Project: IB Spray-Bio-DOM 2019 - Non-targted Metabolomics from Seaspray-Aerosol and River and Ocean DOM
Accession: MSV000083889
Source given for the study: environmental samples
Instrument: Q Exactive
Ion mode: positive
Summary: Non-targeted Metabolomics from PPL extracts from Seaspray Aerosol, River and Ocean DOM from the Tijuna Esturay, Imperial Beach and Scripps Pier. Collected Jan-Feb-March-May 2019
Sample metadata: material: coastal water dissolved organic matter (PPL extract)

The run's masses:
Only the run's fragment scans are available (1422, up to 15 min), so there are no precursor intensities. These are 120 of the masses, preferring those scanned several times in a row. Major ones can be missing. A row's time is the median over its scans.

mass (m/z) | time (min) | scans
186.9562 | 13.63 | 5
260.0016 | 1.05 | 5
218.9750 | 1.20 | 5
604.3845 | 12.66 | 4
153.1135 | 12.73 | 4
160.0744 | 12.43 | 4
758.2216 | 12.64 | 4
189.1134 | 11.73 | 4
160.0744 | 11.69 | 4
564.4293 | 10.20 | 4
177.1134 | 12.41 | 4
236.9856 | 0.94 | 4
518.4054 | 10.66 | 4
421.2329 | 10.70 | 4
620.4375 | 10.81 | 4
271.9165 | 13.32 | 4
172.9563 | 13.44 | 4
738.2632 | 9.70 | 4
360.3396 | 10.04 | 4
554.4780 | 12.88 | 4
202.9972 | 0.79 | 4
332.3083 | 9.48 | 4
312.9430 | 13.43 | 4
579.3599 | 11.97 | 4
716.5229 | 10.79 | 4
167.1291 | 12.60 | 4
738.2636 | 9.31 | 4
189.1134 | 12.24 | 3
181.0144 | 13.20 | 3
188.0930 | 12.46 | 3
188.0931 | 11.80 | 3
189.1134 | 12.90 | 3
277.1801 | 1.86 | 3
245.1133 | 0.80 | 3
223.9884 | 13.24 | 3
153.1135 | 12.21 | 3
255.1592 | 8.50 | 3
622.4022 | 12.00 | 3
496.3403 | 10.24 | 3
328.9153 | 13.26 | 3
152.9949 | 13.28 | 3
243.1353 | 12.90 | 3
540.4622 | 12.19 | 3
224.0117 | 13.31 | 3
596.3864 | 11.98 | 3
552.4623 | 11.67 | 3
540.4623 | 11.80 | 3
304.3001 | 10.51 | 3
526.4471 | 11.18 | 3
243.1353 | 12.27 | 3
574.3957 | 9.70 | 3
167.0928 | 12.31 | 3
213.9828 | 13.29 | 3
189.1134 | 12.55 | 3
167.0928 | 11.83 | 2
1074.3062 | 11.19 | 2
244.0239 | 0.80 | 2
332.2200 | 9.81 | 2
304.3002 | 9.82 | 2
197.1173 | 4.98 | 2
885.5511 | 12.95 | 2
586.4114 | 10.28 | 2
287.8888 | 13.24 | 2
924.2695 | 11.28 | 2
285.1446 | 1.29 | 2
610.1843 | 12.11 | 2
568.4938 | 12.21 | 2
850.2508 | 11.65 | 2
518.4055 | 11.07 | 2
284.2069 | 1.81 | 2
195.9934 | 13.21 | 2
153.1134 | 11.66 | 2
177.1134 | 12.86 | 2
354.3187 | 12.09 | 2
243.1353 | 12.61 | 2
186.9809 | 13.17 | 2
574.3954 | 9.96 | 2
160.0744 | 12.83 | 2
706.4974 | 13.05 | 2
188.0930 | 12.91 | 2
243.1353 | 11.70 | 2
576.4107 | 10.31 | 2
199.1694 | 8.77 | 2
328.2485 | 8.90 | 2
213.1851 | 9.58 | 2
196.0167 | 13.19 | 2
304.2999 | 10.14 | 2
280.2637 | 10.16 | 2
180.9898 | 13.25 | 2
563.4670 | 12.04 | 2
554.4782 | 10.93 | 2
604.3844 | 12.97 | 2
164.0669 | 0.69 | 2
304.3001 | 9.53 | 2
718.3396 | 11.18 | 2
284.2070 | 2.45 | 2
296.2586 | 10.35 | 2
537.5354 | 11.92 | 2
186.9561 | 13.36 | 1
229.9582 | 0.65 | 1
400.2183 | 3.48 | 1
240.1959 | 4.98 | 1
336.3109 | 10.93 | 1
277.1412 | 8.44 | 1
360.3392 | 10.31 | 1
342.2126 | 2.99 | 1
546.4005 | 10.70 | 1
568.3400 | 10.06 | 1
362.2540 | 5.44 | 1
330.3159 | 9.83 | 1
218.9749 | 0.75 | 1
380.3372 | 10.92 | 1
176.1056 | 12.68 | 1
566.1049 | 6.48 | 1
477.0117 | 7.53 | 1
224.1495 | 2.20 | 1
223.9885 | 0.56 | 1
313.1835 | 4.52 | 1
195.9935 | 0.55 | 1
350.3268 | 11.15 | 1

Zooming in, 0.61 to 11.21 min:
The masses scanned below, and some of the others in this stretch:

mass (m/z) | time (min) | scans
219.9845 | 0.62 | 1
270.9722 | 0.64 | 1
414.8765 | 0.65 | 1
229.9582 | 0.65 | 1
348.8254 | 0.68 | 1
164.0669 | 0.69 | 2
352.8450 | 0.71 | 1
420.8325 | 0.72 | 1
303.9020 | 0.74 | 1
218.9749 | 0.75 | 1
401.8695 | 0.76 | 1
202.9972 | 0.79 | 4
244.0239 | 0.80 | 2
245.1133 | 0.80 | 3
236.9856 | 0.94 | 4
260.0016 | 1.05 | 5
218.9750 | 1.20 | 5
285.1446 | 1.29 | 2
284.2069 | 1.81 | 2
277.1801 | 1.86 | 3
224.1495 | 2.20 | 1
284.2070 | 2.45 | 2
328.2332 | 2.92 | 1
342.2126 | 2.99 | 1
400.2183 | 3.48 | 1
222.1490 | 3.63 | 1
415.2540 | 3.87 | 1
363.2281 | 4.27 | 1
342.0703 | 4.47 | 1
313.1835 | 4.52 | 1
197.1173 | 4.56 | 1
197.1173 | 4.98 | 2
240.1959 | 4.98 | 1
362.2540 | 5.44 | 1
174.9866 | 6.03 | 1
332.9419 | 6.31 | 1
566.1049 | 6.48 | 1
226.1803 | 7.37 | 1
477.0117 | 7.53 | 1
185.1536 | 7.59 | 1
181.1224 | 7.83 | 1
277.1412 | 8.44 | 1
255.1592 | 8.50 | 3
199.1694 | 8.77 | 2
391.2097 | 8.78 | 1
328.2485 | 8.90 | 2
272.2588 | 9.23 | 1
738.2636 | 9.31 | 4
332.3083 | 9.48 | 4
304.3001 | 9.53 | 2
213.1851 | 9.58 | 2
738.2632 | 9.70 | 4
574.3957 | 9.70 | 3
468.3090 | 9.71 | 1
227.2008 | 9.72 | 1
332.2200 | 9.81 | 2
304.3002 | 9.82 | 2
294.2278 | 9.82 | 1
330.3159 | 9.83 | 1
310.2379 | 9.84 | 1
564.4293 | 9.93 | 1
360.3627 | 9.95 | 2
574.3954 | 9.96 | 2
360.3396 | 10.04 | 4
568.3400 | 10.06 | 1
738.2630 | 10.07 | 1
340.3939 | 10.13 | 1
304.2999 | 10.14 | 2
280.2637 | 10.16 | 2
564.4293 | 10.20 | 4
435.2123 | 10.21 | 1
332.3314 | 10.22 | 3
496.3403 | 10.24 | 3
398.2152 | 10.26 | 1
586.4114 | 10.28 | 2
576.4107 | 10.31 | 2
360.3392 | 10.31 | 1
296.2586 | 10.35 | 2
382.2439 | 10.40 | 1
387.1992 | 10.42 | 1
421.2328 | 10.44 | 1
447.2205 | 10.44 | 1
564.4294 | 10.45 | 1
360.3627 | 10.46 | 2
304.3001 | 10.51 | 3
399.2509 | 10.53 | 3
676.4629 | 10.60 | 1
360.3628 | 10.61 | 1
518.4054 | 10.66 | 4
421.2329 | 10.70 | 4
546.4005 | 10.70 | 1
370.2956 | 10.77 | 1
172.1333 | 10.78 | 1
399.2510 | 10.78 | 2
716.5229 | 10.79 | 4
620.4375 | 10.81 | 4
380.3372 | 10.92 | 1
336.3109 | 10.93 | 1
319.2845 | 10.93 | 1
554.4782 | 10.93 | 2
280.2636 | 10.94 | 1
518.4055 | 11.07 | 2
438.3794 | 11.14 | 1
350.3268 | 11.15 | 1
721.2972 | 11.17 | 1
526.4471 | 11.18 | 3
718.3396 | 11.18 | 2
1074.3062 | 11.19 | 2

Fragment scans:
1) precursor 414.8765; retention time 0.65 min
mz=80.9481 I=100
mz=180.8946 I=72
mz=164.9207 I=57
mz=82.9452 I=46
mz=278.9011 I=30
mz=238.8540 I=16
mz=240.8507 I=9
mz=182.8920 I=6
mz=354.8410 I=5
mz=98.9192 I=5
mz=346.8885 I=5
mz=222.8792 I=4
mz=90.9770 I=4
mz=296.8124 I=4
Likely inorganic or metal-containing ion. (p = 0.80)

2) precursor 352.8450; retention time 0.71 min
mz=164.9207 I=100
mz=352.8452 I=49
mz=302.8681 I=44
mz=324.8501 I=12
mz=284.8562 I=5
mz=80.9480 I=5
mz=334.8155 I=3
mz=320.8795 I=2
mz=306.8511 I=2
Likely inorganic or metal-containing ion. (p = 0.80)

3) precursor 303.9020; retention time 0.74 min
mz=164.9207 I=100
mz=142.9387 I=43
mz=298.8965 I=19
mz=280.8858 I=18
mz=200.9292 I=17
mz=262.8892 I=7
Likely inorganic or metal-containing ion. (p = 0.80)

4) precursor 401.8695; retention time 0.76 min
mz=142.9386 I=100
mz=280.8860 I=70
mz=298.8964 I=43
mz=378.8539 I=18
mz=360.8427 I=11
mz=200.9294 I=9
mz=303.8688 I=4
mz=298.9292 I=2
Likely inorganic or metal-containing ion. (p = 0.80)

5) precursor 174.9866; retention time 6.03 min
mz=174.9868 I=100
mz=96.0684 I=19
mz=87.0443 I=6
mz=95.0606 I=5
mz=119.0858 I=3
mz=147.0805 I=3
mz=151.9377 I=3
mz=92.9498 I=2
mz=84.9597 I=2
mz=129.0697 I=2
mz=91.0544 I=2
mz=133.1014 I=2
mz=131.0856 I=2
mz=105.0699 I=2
Likely formula C5H7BrN2 ([M+H]+, ion C5H8BrN2+). (p = 0.75).
Peak formulas, by exact mass: 95.0606: C5H7N2+ (loss of HBr); 174.9868: C5H8BrN2+ precursor

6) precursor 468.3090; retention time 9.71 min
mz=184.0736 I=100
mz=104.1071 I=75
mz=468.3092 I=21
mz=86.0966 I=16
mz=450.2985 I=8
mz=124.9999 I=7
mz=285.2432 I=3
lysophosphatidylcholine; LPC 14:0; C22H46NO7P; [M+H]+. Branching and the place of the chain on the backbone are not determined.
Peak formulas, by exact mass: 86.0966: C5H12N+; 104.1071: C5H14NO+; 124.9999: C2H6O4P+; 184.0736: C5H15NO4P+; 450.2985: C22H45NO6P+ (loss of H2O); 468.3092: C22H47NO7P+ precursor

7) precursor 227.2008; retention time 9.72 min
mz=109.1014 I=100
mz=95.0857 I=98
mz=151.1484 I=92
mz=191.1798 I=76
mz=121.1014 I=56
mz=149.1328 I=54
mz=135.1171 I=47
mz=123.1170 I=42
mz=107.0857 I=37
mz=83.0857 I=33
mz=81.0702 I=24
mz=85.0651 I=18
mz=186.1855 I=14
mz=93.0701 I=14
Ion formula C14H27O2+; adduct and structure open. (p = 1.00).
Peak formulas, by exact mass: 81.0702: C6H9+; 83.0857: C6H11+; 85.0651: C5H9O+; 93.0701: C7H9+; 95.0857: C7H11+; 107.0857: C8H11+; 109.1014: C8H13+; 121.1014: C9H13+; 123.1170: C9H15+; 149.1328: C11H17+; 151.1484: C11H19+ (loss of C3H8O2); 191.1798: C14H23+ (loss of 2 H2O)

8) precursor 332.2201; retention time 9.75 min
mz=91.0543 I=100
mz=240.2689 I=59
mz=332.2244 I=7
Ion formula C18H31NNaO3+; adduct and structure open. Another ion of the same compound would help confirm this. (p = 0.95).
Peak formulas, by exact mass: 91.0543: C7H7+

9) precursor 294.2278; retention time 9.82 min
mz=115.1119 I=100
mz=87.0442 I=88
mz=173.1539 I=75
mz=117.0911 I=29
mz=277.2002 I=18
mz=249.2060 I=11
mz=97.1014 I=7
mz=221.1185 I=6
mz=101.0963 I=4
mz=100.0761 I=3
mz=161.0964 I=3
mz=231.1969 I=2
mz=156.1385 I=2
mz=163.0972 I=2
Likely formula C14H28O5 ([M+NH4]+, ion C14H32NO5+). (p = 0.98).
Structure candidates for C14H28O5 [M+NH4]+, most likely first: 2-[2-(2-butoxypropoxy)propoxy]propyl formate, CCCCOC(C)COC(C)COC(C)COC=O: 9%; CCCCOCC(C)OCC(C)OCC(C)OC=O (in silico): 7%; CCCCOCCCOCCCOCCCOC=O (in silico): 3%; 2-[2-(2-butan-2-yloxypropoxy)propoxy]propyl formate, CCC(C)OC(C)COC(C)COC(C)COC=O: 3%; other: 78%
Peak formulas, by exact mass: 87.0442: C4H7O2+; 97.1014: C7H13+; 101.0963: C6H13O+; 115.1119: C7H15O+; 117.0911: C6H13O2+; 173.1539: C10H21O2+; 249.2060: C13H29O4+ (loss of CH3NO); 277.2002: C14H29O5+ (loss of NH3)

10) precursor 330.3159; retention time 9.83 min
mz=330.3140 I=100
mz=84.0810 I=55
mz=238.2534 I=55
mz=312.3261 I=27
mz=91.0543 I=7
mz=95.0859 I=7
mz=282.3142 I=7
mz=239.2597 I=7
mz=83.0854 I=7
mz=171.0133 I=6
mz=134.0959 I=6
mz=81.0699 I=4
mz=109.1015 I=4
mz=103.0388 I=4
Likely formula C23H40N ([M]+, ion C23H40N+). (p = 0.94). Class: Benzene and substituted derivatives.
Peak formulas, by exact mass: 81.0699: C6H9+; 83.0854: C6H11+; 84.0810: C5H10N+; 91.0543: C7H7+; 95.0859: C7H11+; 109.1015: C8H13+; 134.0959: C9H12N+; 238.2534: C16H32N+ (loss of C7H8); 330.3140: C23H40N+ precursor

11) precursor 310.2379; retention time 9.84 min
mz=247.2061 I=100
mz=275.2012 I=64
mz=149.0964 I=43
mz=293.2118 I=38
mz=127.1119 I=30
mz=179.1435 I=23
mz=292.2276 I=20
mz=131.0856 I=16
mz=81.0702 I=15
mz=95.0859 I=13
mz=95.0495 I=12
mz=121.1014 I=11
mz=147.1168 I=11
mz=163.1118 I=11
Ion formula C18H32NO3+; adduct and structure open. (p = 1.00).
Peak formulas, by exact mass: 81.0702: C6H9+; 95.0495: C6H7O+; 95.0859: C7H11+; 121.1014: C9H13+; 127.1119: C8H15O+; 131.0856: C10H11+; 147.1168: C11H15+; 149.0964: C10H13O+; 163.1118: C11H15O+; 179.1435: C12H19O+; 247.2061: C17H27O+ (loss of CH5NO2); 275.2012: C18H27O2+ (loss of H2O + NH3); 292.2276: C18H30NO2+ (loss of H2O); 293.2118: C18H29O3+ (loss of NH3)

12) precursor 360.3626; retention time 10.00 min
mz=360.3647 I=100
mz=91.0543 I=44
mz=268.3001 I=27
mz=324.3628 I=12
Cetalkonium, CCCCCCCCCCCCCCCC[N+](C)(C)Cc1ccccc1 or a close isomer (C25H46N, [M]+). (p = 0.96). Class: Benzene and substituted derivatives.
Peak formulas, by exact mass: 91.0543: C7H7+; 268.3001: C18H38N+ (loss of C7H8); 360.3647: C25H46N+ precursor

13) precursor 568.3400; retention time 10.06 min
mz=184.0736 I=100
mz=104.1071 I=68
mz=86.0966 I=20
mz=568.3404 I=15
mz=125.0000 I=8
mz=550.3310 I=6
lysophosphatidylcholine; LPC 22:6; C30H50NO7P; [M+H]+.
Peak formulas, by exact mass: 86.0966: C5H12N+; 104.1071: C5H14NO+; 125.0000: C2H6O4P+; 184.0736: C5H15NO4P+; 550.3310: C30H49NO6P+ (loss of H2O); 568.3404: C30H51NO7P+ precursor

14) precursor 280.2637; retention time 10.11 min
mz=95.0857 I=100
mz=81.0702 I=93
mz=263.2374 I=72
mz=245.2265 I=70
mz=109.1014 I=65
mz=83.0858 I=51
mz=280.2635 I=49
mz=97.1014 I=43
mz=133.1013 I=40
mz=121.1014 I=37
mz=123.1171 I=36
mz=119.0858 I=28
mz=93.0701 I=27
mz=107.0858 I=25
Ion formula C18H34NO+; adduct and structure open. (p = 0.99). Class: Fatty Acyls.
Peak formulas, by exact mass: 81.0702: C6H9+; 83.0858: C6H11+; 93.0701: C7H9+; 95.0857: C7H11+; 97.1014: C7H13+; 107.0858: C8H11+; 109.1014: C8H13+; 119.0858: C9H11+; 121.1014: C9H13+; 123.1171: C9H15+; 133.1013: C10H13+; 245.2265: C18H29+ (loss of H2O + NH3); 263.2374: C18H31O+ (loss of NH3); 280.2635: C18H34NO+ precursor

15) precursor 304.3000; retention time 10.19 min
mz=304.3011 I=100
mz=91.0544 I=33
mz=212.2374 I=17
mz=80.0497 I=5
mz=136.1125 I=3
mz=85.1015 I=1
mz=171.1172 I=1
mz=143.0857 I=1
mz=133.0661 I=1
Ion formula C21H38N+; adduct and structure open. (p = 1.00). Class: Benzene and substituted derivatives.
Peak formulas, by exact mass: 80.0497: C5H6N+; 91.0544: C7H7+; 136.1125: C9H14N+; 212.2374: C14H30N+ (loss of C7H8); 304.3011: C21H38N+ precursor

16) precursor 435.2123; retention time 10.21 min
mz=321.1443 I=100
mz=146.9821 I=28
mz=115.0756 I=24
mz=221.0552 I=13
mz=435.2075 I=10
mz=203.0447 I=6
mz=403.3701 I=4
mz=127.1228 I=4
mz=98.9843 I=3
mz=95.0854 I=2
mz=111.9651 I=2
Likely formula C18H37O8P ([M+Na]+, ion C18H37NaO8P+). (p = 0.98). Class: Organic phosphoric acids and derivatives.
Structure candidates for C18H37O8P [M+Na]+, most likely first: bis(2-butoxyethyl) 2-(4-oxobutoxy)ethyl phosphate, CCCCOCCOP(=O)(OCCOCCCC)OCCOCCCC=O: 11%; CCCCOCCOP(=O)(OCCOCCCC)OCCOC(=O)CCC (in silico): 8%; CCCCOCCOP(=O)(OCCOCCCC)OCCOC(=O)C(C)C (in silico): 3%; other: 78%
Peak formulas, by exact mass: 115.0756: C6H11O2+; 146.9821: C2H5NaO4P+; 203.0447: C6H13NaO4P+; 221.0552: C6H15NaO5P+; 321.1443: C12H27NaO6P+; 435.2075: C18H37NaO8P+ precursor

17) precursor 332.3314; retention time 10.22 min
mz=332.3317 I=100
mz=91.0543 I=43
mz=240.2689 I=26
Benzyl-dimethyl-tetradecylammonium, CCCCCCCCCCCCCC[N+](C)(C)Cc1ccccc1 or a close isomer (C23H42N, [M]+). (p = 0.97). Class: Benzene and substituted derivatives.
Peak formulas, by exact mass: 91.0543: C7H7+; 240.2689: C16H34N+ (loss of C7H8); 332.3317: C23H42N+ precursor

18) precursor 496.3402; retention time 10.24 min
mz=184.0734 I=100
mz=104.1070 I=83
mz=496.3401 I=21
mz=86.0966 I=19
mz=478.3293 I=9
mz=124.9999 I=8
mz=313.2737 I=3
Lipid: LPC 16:0 (C24H50NO7P, [M+H]+).
Peak formulas, by exact mass: 86.0966: C5H12N+; 104.1070: C5H14NO+; 124.9999: C2H6O4P+; 184.0734: C5H15NO4P+; 478.3293: C24H49NO6P+ (loss of H2O); 496.3401: C24H51NO7P+ precursor

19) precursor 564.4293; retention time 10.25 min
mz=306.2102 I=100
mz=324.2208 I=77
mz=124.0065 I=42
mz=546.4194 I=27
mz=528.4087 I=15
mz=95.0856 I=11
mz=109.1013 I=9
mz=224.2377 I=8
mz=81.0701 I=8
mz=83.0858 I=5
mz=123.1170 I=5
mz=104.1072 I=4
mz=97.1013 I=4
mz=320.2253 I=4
Likely formula C30H61NO6S ([M+H]+, ion C30H62NO6S+). (p = 0.99). Class: Fatty Acyls.
Structure candidates for C30H61NO6S [M+H]+, most likely first: CCCCCCCCCCCCCC(O)C(=O)NC(CS(=O)(=O)O)C(O)CCCCCCCCCCCC: 13%; other: 87%
Peak formulas, by exact mass: 81.0701: C6H9+; 83.0858: C6H11+; 95.0856: C7H11+; 97.1013: C7H13+; 104.1072: C5H14NO+; 109.1013: C8H13+; 123.1170: C9H15+; 124.0065: C2H6NO3S+; 224.2377: C15H30N+; 306.2102: C15H32NO3S+; 320.2253: C16H34NO3S+; 324.2208: C15H34NO4S+; 528.4087: C30H58NO4S+ (loss of 2 H2O); 546.4194: C30H60NO5S+ (loss of H2O)

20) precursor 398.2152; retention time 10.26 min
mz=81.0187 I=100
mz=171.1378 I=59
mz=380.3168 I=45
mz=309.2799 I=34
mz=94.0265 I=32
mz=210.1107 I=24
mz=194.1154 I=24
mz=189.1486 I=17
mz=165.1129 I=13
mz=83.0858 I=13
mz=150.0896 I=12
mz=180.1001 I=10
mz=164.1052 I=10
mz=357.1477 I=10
Fragments with one fitting formula: 171.1378 C10H19O2+, 83.0858 C6H11+. Formula: undetermined. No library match.

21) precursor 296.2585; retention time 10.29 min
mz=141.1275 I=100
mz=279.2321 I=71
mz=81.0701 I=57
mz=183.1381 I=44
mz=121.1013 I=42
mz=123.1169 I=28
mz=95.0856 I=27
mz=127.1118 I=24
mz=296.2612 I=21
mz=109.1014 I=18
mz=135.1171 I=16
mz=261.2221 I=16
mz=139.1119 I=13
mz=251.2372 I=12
Ion formula C18H34NO2+; adduct and structure open. (p = 1.00).
Peak formulas, by exact mass: 81.0701: C6H9+; 95.0856: C7H11+; 109.1014: C8H13+; 121.1013: C9H13+; 123.1169: C9H15+; 127.1118: C8H15O+; 135.1171: C10H15+; 139.1119: C9H15O+; 141.1275: C9H17O+; 183.1381: C11H19O2+; 251.2372: C17H31O+ (loss of CH3NO); 261.2221: C18H29O+ (loss of H2O + NH3); 279.2321: C18H31O2+ (loss of NH3); 296.2612: C18H34NO2+ precursor

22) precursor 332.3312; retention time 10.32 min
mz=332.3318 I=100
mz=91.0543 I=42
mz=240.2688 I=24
Tentatively Benzyl-dimethyl-tetradecylammonium, CCCCCCCCCCCCCC[N+](C)(C)Cc1ccccc1 or a related isomer (C23H42N, [M]+). (p = 0.63). Class: Benzene and substituted derivatives.
Peak formulas, by exact mass: 91.0543: C7H7+; 240.2688: C16H34N+ (loss of C7H8); 332.3318: C23H42N+ precursor

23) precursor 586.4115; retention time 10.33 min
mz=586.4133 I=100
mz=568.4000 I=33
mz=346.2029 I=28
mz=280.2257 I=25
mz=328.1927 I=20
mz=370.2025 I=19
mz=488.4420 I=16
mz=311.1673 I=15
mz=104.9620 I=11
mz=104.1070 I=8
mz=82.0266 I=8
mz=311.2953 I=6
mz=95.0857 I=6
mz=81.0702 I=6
Ion formula probably C30H61NNaO6S+. (p = 0.72). Class: Fatty Acyls.
Structure candidates for C30H61NO6S [M+Na]+, most likely first: CCCCCCCCCCCCCC(O)C(=O)NC(CS(=O)(=O)O)C(O)CCCCCCCCCCCC: 18%; other: 82%
Peak formulas, by exact mass: 81.0702: C6H9+; 82.0266: C2H5NNaO+; 95.0857: C7H11+; 104.1070: C5H14NO+; 104.9620: H2NaO3S+; 280.2257: C15H31NNaO2+; 311.1673: C17H27O3S+; 311.2953: C20H39O2+; 328.1927: C15H31NNaO3S+; 346.2029: C15H33NNaO4S+; 370.2025: C17H33NNaO4S+; 568.4000: C30H59NNaO5S+ (loss of H2O); 586.4133: C30H61NNaO6S+ precursor

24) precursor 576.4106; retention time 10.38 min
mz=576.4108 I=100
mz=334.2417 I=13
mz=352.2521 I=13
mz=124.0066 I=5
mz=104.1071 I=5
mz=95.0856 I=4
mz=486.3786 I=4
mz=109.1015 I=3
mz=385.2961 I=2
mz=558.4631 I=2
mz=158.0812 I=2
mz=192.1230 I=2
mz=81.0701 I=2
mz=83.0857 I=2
Ion formula C30H58NO9+; adduct and structure open. A better scan would help confirm this. (p = 0.95).
Peak formulas, by exact mass: 81.0701: C6H9+; 83.0857: C6H11+; 95.0856: C7H11+; 109.1015: C8H13+; 158.0812: C7H12NO3+; 192.1230: C8H18NO4+; 385.2961: C22H41O5+; 486.3786: C27H52NO6+ (loss of C3H6O3); 576.4108: C30H58NO9+ precursor

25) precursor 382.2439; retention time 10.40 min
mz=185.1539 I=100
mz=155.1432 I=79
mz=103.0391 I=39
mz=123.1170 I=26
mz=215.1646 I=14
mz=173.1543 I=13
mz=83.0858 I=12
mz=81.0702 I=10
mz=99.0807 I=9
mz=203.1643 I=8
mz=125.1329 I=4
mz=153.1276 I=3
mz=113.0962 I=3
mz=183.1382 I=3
Likely formula C17H32O8 ([M+NH4]+, ion C17H36NO8+). (p = 0.96).
Peak formulas, by exact mass: 81.0702: C6H9+; 83.0858: C6H11+; 99.0807: C6H11O+; 103.0391: C4H7O3+; 123.1170: C9H15+; 125.1329: C9H17+; 155.1432: C10H19O+; 173.1543: C10H21O2+; 185.1539: C11H21O2+; 203.1643: C11H23O3+; 215.1646: C12H23O3+

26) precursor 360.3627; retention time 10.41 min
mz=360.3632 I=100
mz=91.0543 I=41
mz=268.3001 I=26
Cetalkonium, CCCCCCCCCCCCCCCC[N+](C)(C)Cc1ccccc1 or a close isomer (C25H46N, [M]+). (p = 0.97). Class: Benzene and substituted derivatives.
Peak formulas, by exact mass: 91.0543: C7H7+; 268.3001: C18H38N+ (loss of C7H8); 360.3632: C25H46N+ precursor

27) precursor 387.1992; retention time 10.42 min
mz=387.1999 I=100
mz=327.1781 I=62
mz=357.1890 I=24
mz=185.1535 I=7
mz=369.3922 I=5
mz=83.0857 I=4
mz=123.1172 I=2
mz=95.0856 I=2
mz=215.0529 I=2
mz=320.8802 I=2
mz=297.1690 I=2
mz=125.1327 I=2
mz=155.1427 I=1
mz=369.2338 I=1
Elutes with scan 25, and together they fit one molecule, C17H32O8, as [M+NH4]+ there and [M+Na]+ here. That would make the ion C17H32NaO8+.
Peak formulas, by exact mass: 83.0857: C6H11+; 185.1535: C11H21O2+; 327.1781: C15H28NaO6+ (loss of C2H4O2); 357.1890: C16H30NaO7+ (loss of CH2O); 387.1999: C17H32NaO8+ precursor

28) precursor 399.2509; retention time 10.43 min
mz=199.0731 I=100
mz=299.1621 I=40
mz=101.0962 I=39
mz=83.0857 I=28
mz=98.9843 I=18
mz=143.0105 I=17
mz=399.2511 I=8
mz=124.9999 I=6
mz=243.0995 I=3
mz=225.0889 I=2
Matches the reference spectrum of Tri(butoxyethyl)phosphate. Formula C18H39O7P, ion [M+H]+, structure CCCCOCCOP(=O)(OCCOCCCC)OCCOCCCC.
Peak formulas, by exact mass: 83.0857: C6H11+; 98.9843: H4O4P+; 101.0962: C6H13O+ (*CCOCCCC); 124.9999: C2H6O4P+; 143.0105: C2H8O5P+; 199.0731: C6H16O5P+; 225.0889: C8H18O5P+; 243.0995: C8H20O6P+; 299.1621: C12H28O6P+ (*OP(=O)(OCCOCCCC)OCCOCCCC); 399.2511: C18H40O7P+ precursor

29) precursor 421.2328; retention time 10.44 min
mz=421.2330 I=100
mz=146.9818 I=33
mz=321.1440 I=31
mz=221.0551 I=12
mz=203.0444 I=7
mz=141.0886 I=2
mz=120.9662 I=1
Likely formula C18H39O7P ([M+Na]+, ion C18H39NaO7P+). (p = 1.00).
Structure candidates for C18H39O7P [M+Na]+, most likely first: Tri(butoxyethyl)phosphate, CCCCOCCOP(=O)(OCCOCCCC)OCCOCCCC: 17%; other: 83%
Peak formulas, by exact mass: 141.0886: C6H14NaO2+; 146.9818: C2H5NaO4P+; 203.0444: C6H13NaO4P+; 221.0551: C6H15NaO5P+; 321.1440: C12H27NaO6P+; 421.2330: C18H39NaO7P+ precursor

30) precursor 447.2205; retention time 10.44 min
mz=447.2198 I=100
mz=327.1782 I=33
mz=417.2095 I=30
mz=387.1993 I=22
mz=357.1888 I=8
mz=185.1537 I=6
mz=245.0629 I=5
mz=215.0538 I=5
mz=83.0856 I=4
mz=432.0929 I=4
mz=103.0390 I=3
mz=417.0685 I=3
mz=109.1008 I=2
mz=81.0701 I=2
Likely formula C19H36O10 ([M+Na]+, ion C19H36NaO10+). Another ion of the same compound would help confirm this. (p = 0.77).
Peak formulas, by exact mass: 81.0701: C6H9+; 83.0856: C6H11+; 103.0390: C4H7O3+; 109.1008: C8H13+; 185.1537: C11H21O2+; 215.0538: C7H12NaO6+; 245.0629: C8H14NaO7+; 327.1782: C15H28NaO6+; 357.1888: C16H30NaO7+ (loss of C3H6O3); 387.1993: C17H32NaO8+ (loss of C2H4O2); 417.2095: C18H34NaO9+ (loss of CH2O); 447.2198: C19H36NaO10+ precursor

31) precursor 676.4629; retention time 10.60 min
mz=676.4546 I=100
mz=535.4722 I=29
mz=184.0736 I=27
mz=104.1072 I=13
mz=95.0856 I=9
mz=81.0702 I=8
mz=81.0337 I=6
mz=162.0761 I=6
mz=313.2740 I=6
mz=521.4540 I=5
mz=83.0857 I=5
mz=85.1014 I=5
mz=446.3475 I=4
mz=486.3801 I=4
Fragments with one fitting formula: 162.0761 C6H12NO4+, 104.1072 C5H14NO+, 95.0856 C7H11+, 85.1014 C6H13+, 83.0857 C6H11+, 81.0702 C6H9+, 81.0337 C5H5O+. Often a marker: 104.1072 (choline); isomers are possible. Formula: undetermined. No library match.

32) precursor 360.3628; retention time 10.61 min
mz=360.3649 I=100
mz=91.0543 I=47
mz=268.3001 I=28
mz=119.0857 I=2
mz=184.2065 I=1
Ion formula C25H46N+; adduct and structure open. (p = 1.00).
Peak formulas, by exact mass: 91.0543: C7H7+; 268.3001: C18H38N+ (loss of C7H8); 360.3649: C25H46N+ precursor

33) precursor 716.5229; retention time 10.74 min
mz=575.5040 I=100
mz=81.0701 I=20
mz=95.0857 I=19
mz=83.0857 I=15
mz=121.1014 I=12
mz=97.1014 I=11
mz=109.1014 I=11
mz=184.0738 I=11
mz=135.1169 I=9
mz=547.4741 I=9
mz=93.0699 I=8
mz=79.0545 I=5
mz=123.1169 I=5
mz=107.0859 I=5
Ion formula C39H75NO8P+; adduct and structure open. (p = 1.00). Class: Glycerophospholipids.
Peak formulas, by exact mass: 79.0545: C6H7+; 81.0701: C6H9+; 83.0857: C6H11+; 93.0699: C7H9+; 95.0857: C7H11+; 97.1014: C7H13+; 107.0859: C8H11+; 109.1014: C8H13+; 121.1014: C9H13+; 123.1169: C9H15+; 135.1169: C10H15+; 184.0738: C5H15NO4P+; 547.4741: C35H63O4+; 575.5040: C37H67O4+

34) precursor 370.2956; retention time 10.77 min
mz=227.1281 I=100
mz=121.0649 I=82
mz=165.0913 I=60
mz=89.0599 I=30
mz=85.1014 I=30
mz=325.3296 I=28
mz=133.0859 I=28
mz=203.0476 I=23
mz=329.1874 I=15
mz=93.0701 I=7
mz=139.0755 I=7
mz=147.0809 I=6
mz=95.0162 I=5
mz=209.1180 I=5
Likely formula C21H36O4 ([M+NH4]+, ion C21H40NO4+). (p = 0.96). Class: Phenol ethers.
Structure candidates for C21H36O4 [M+NH4]+, most likely first: CCCCCCC(C)(C)c1ccc(OCCOCCOCCO)cc1: 29%; other: 71%
Peak formulas, by exact mass: 85.1014: C6H13+; 93.0701: C7H9+; 121.0649: C8H9O+; 139.0755: C8H11O2+; 147.0809: C10H11O+; 165.0913: C10H13O2+; 227.1281: C12H19O4+

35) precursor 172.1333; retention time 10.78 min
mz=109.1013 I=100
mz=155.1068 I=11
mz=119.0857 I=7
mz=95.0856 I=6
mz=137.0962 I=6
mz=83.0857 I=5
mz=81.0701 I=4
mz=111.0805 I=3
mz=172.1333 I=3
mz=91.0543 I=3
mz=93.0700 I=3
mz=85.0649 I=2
Likely formula C9H14O2 ([M+NH4]+, ion C9H18NO2+). (p = 0.83).
Peak formulas, by exact mass: 81.0701: C6H9+ (loss of C3H9NO2); 83.0857: C6H11+ (loss of C3H7NO2); 95.0856: C7H11+ (loss of C2H7NO2); 109.1013: C8H13+ (loss of CH5NO2); 119.0857: C9H11+ (loss of 2 H2O + NH3); 137.0962: C9H13O+ (loss of H2O + NH3); 155.1068: C9H15O2+ (loss of NH3); 172.1333: C9H18NO2+ precursor

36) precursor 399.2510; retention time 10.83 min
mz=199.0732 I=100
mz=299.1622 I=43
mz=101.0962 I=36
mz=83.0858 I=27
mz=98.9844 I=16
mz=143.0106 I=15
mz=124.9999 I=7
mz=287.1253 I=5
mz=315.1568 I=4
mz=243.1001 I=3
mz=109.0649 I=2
Tri(butoxyethyl)phosphate, C18H39O7P, [M+H]+, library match (level 2). SMILES C(COCCCC)OP(=O)(OCCOCCCC)OCCOCCCC. Belongs to Organic acids and derivatives > Organic phosphoric acids and derivatives.
Peak formulas, by exact mass: 83.0858: C6H11+; 98.9844: H4O4P+; 101.0962: C6H13O+ (*CCOCCCC); 124.9999: C2H6O4P+; 143.0106: C2H8O5P+; 199.0732: C6H16O5P+; 243.1001: C8H20O6P+; 299.1622: C12H28O6P+ (*OP(=O)(OCCOCCCC)OCCOCCCC)

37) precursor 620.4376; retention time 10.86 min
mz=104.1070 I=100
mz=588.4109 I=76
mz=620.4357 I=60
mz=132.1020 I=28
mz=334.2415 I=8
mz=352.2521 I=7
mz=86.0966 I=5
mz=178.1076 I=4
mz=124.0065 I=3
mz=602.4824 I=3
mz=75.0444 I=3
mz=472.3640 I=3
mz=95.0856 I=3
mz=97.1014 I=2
Ion formula probably C32H62NO10+. The call may need more than this one scan. (p = 0.54).
Peak formulas, by exact mass: 588.4109: C31H58NO9+ (loss of CH4O); 620.4357: C32H62NO10+ precursor

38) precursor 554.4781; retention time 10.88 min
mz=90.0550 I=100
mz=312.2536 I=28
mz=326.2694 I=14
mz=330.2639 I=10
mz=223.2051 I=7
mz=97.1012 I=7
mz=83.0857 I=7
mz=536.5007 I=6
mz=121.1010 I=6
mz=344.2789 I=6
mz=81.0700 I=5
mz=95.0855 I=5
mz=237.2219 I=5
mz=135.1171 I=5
Ion formula C33H64NO5+; adduct and structure open. (p = 1.00). Class: Carboxylic acids and derivatives.
Peak formulas, by exact mass: 81.0700: C6H9+; 83.0857: C6H11+; 90.0550: C3H8NO2+; 95.0855: C7H11+; 97.1012: C7H13+; 121.1010: C9H13+; 135.1171: C10H15+; 223.2051: C15H27O+; 237.2219: C16H29O+; 312.2536: C18H34NO3+; 326.2694: C19H36NO3+; 330.2639: C18H36NO4+; 344.2789: C19H38NO4+

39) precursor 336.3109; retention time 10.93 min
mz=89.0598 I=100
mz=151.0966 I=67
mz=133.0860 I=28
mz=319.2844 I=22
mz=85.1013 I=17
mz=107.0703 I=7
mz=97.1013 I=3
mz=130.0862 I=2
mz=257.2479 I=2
[M+NH4]+ of C18H38O4; probably Triethylene Glycol Monododecyl Ether, CCCCCCCCCCCCOCCOCCOCCO or a near isomer. (p = 0.72). Class: Organooxygen compounds.
Peak formulas, by exact mass: 85.1013: C6H13+; 107.0703: C4H11O3+; 151.0966: C6H15O4+; 319.2844: C18H39O4+ (loss of NH3)

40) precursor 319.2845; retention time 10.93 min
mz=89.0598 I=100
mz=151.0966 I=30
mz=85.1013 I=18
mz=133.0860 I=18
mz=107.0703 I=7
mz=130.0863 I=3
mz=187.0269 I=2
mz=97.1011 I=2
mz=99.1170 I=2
Elutes with scan 39, and together they fit one molecule, C18H38O4, as [M+NH4]+ there and [M+H]+ here. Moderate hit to Triethylene Glycol Monododecyl Ether, CCCCCCCCCCCCOCCOCCOCCO; C18H38O4 as [M+H]+. The formula is firmer than the structure. Chain isomers are possible.
Peak formulas, by exact mass: 85.1013: C6H13+; 97.1011: C7H13+; 99.1170: C7H15+; 107.0703: C4H11O3+; 151.0966: C6H15O4+

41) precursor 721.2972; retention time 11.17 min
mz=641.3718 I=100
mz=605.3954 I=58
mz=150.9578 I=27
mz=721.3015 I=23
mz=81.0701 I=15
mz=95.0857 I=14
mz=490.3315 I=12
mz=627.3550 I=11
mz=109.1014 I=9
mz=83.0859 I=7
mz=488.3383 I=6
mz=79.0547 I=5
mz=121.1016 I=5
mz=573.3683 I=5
Fragments with one fitting formula: 121.1016 C9H13+, 109.1014 C8H13+, 95.0857 C7H11+, 83.0859 C6H11+, 81.0701 C6H9+, 79.0547 C6H7+. Formula: undetermined. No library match.

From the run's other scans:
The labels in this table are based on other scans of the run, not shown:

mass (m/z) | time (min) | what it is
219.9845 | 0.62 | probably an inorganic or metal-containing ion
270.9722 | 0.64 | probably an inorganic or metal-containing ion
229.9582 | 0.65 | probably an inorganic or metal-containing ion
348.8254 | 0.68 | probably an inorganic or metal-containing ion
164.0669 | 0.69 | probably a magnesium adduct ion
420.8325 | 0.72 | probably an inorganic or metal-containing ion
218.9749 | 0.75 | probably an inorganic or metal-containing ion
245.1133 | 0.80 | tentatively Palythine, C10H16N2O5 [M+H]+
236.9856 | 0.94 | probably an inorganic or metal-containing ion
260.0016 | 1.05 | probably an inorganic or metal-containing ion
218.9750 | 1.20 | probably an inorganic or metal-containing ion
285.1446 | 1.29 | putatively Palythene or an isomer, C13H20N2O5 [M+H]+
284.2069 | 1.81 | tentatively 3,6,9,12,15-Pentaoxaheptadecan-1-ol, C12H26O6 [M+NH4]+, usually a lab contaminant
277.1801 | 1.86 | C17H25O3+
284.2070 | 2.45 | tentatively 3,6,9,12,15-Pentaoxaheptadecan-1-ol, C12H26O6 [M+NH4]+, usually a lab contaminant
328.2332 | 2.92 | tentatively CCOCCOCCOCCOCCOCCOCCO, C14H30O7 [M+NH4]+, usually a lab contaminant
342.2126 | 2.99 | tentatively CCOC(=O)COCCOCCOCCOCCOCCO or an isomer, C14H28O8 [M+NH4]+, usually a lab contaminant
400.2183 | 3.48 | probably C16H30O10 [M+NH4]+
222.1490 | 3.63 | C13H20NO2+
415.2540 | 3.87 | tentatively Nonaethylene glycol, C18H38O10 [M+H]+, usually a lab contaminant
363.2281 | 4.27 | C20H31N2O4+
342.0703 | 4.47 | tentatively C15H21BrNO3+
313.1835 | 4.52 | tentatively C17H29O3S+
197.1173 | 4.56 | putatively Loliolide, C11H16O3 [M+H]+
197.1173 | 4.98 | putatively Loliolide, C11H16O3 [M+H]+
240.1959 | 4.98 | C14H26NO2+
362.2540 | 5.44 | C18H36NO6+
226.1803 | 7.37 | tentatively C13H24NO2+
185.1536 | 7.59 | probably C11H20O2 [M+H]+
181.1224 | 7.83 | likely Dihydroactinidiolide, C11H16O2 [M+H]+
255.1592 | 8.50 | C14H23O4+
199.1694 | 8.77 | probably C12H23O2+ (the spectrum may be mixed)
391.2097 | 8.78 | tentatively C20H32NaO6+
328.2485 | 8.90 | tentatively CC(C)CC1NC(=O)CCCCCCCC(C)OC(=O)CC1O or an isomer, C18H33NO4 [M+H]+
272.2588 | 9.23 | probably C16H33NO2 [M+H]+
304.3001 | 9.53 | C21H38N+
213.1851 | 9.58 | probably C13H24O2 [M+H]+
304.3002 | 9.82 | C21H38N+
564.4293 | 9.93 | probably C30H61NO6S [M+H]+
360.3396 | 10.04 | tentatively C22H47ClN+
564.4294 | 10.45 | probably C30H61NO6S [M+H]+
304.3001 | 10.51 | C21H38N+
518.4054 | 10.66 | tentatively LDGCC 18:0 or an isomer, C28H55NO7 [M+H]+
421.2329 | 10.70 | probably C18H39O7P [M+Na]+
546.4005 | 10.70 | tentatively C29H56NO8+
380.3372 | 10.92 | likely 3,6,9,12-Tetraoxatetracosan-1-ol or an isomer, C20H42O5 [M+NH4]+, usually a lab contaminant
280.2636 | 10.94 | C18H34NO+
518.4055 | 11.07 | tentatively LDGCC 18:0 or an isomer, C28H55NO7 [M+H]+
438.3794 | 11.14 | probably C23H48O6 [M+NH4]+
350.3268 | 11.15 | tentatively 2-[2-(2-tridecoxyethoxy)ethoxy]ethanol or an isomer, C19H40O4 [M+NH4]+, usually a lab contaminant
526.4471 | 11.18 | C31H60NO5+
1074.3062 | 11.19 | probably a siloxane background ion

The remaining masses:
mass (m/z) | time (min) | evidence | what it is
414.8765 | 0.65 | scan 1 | probably an inorganic or metal-containing ion
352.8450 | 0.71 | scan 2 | probably an inorganic or metal-containing ion
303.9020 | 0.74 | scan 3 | probably an inorganic or metal-containing ion
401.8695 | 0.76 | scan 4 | probably an inorganic or metal-containing ion
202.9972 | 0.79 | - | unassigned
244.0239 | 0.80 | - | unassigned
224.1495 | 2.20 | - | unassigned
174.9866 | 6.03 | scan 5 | probably C5H7BrN2 [M+H]+
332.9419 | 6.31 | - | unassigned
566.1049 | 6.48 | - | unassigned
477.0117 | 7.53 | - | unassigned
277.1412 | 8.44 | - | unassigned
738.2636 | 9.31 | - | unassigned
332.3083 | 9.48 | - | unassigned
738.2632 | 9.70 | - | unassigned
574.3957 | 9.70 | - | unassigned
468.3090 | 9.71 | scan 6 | LPC 14:0, C22H46NO7P [M+H]+
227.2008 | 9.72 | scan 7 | C14H27O2+
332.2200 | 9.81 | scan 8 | probably C18H31NNaO3+
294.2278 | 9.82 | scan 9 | probably C14H28O5 [M+NH4]+
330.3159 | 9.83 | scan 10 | probably C23H40N [M]+
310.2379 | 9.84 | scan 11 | C18H32NO3+
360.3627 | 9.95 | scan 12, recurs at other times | Cetalkonium or an isomer, C25H46N [M]+, usually a lab contaminant (perhaps background, or a peak's tail)
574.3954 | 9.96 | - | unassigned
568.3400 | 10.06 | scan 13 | LPC 22:6, C30H50NO7P [M+H]+
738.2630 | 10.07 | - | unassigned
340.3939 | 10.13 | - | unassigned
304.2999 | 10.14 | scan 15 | C21H38N+
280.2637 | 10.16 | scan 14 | C18H34NO+
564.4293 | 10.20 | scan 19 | probably C30H61NO6S [M+H]+
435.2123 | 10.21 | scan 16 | probably C18H37O8P [M+Na]+
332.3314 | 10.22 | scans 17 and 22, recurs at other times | Benzyl-dimethyl-tetradecylammonium or an isomer, C23H42N [M]+, usually a lab contaminant (perhaps background, or a peak's tail)
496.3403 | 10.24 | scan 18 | LPC 16:0, C24H50NO7P [M+H]+
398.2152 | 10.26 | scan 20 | unassigned
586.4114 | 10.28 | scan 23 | tentatively C30H61NNaO6S+
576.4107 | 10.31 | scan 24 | probably C30H58NO9+
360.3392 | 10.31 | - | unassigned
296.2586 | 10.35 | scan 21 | C18H34NO2+
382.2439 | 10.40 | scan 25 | probably C17H32O8 [M+NH4]+
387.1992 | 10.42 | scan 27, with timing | probably [M+Na]+ of the molecule that gives 382.2439 (C17H32O8)
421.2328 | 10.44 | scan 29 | probably C18H39O7P [M+Na]+
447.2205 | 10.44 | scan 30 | probably C19H36O10 [M+Na]+
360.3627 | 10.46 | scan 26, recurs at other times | Cetalkonium or an isomer, C25H46N [M]+, usually a lab contaminant (perhaps background, or a peak's tail)
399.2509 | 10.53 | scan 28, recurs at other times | putatively Tri(butoxyethyl)phosphate, C18H39O7P [M+H]+, usually a lab contaminant (perhaps background, or a peak's tail)
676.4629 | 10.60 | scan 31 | unassigned
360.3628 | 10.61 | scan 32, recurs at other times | C25H46N+ (perhaps background, or a peak's tail)
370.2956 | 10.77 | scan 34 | probably C21H36O4 [M+NH4]+
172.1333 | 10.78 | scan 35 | probably C9H14O2 [M+NH4]+
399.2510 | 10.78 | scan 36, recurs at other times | putatively Tri(butoxyethyl)phosphate, C18H39O7P [M+H]+, usually a lab contaminant (perhaps background, or a peak's tail)
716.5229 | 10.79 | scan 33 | C39H75NO8P+
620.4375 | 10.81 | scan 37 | tentatively C32H62NO10+
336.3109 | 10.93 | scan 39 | likely Triethylene Glycol Monododecyl Ether or an isomer, C18H38O4 [M+NH4]+, usually a lab contaminant
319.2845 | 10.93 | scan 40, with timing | probably [M+H]+ of the molecule that gives 336.3109 (likely Triethylene Glycol Monododecyl Ether or an isomer), usually a lab contaminant
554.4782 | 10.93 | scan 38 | C33H64NO5+
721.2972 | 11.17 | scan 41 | unassigned
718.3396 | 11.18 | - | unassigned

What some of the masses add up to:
- At 10.40 min, 2 masses probably come from one molecule, C17H32O8: 382.2439 [M+NH4]+ and 387.1992 [M+Na]+.
- At 10.93 min, 2 masses probably come from one molecule, likely Triethylene Glycol Monododecyl Ether or an isomer (C18H38O4), usually a lab contaminant: 336.3109 [M+NH4]+ and 319.2845 [M+H]+.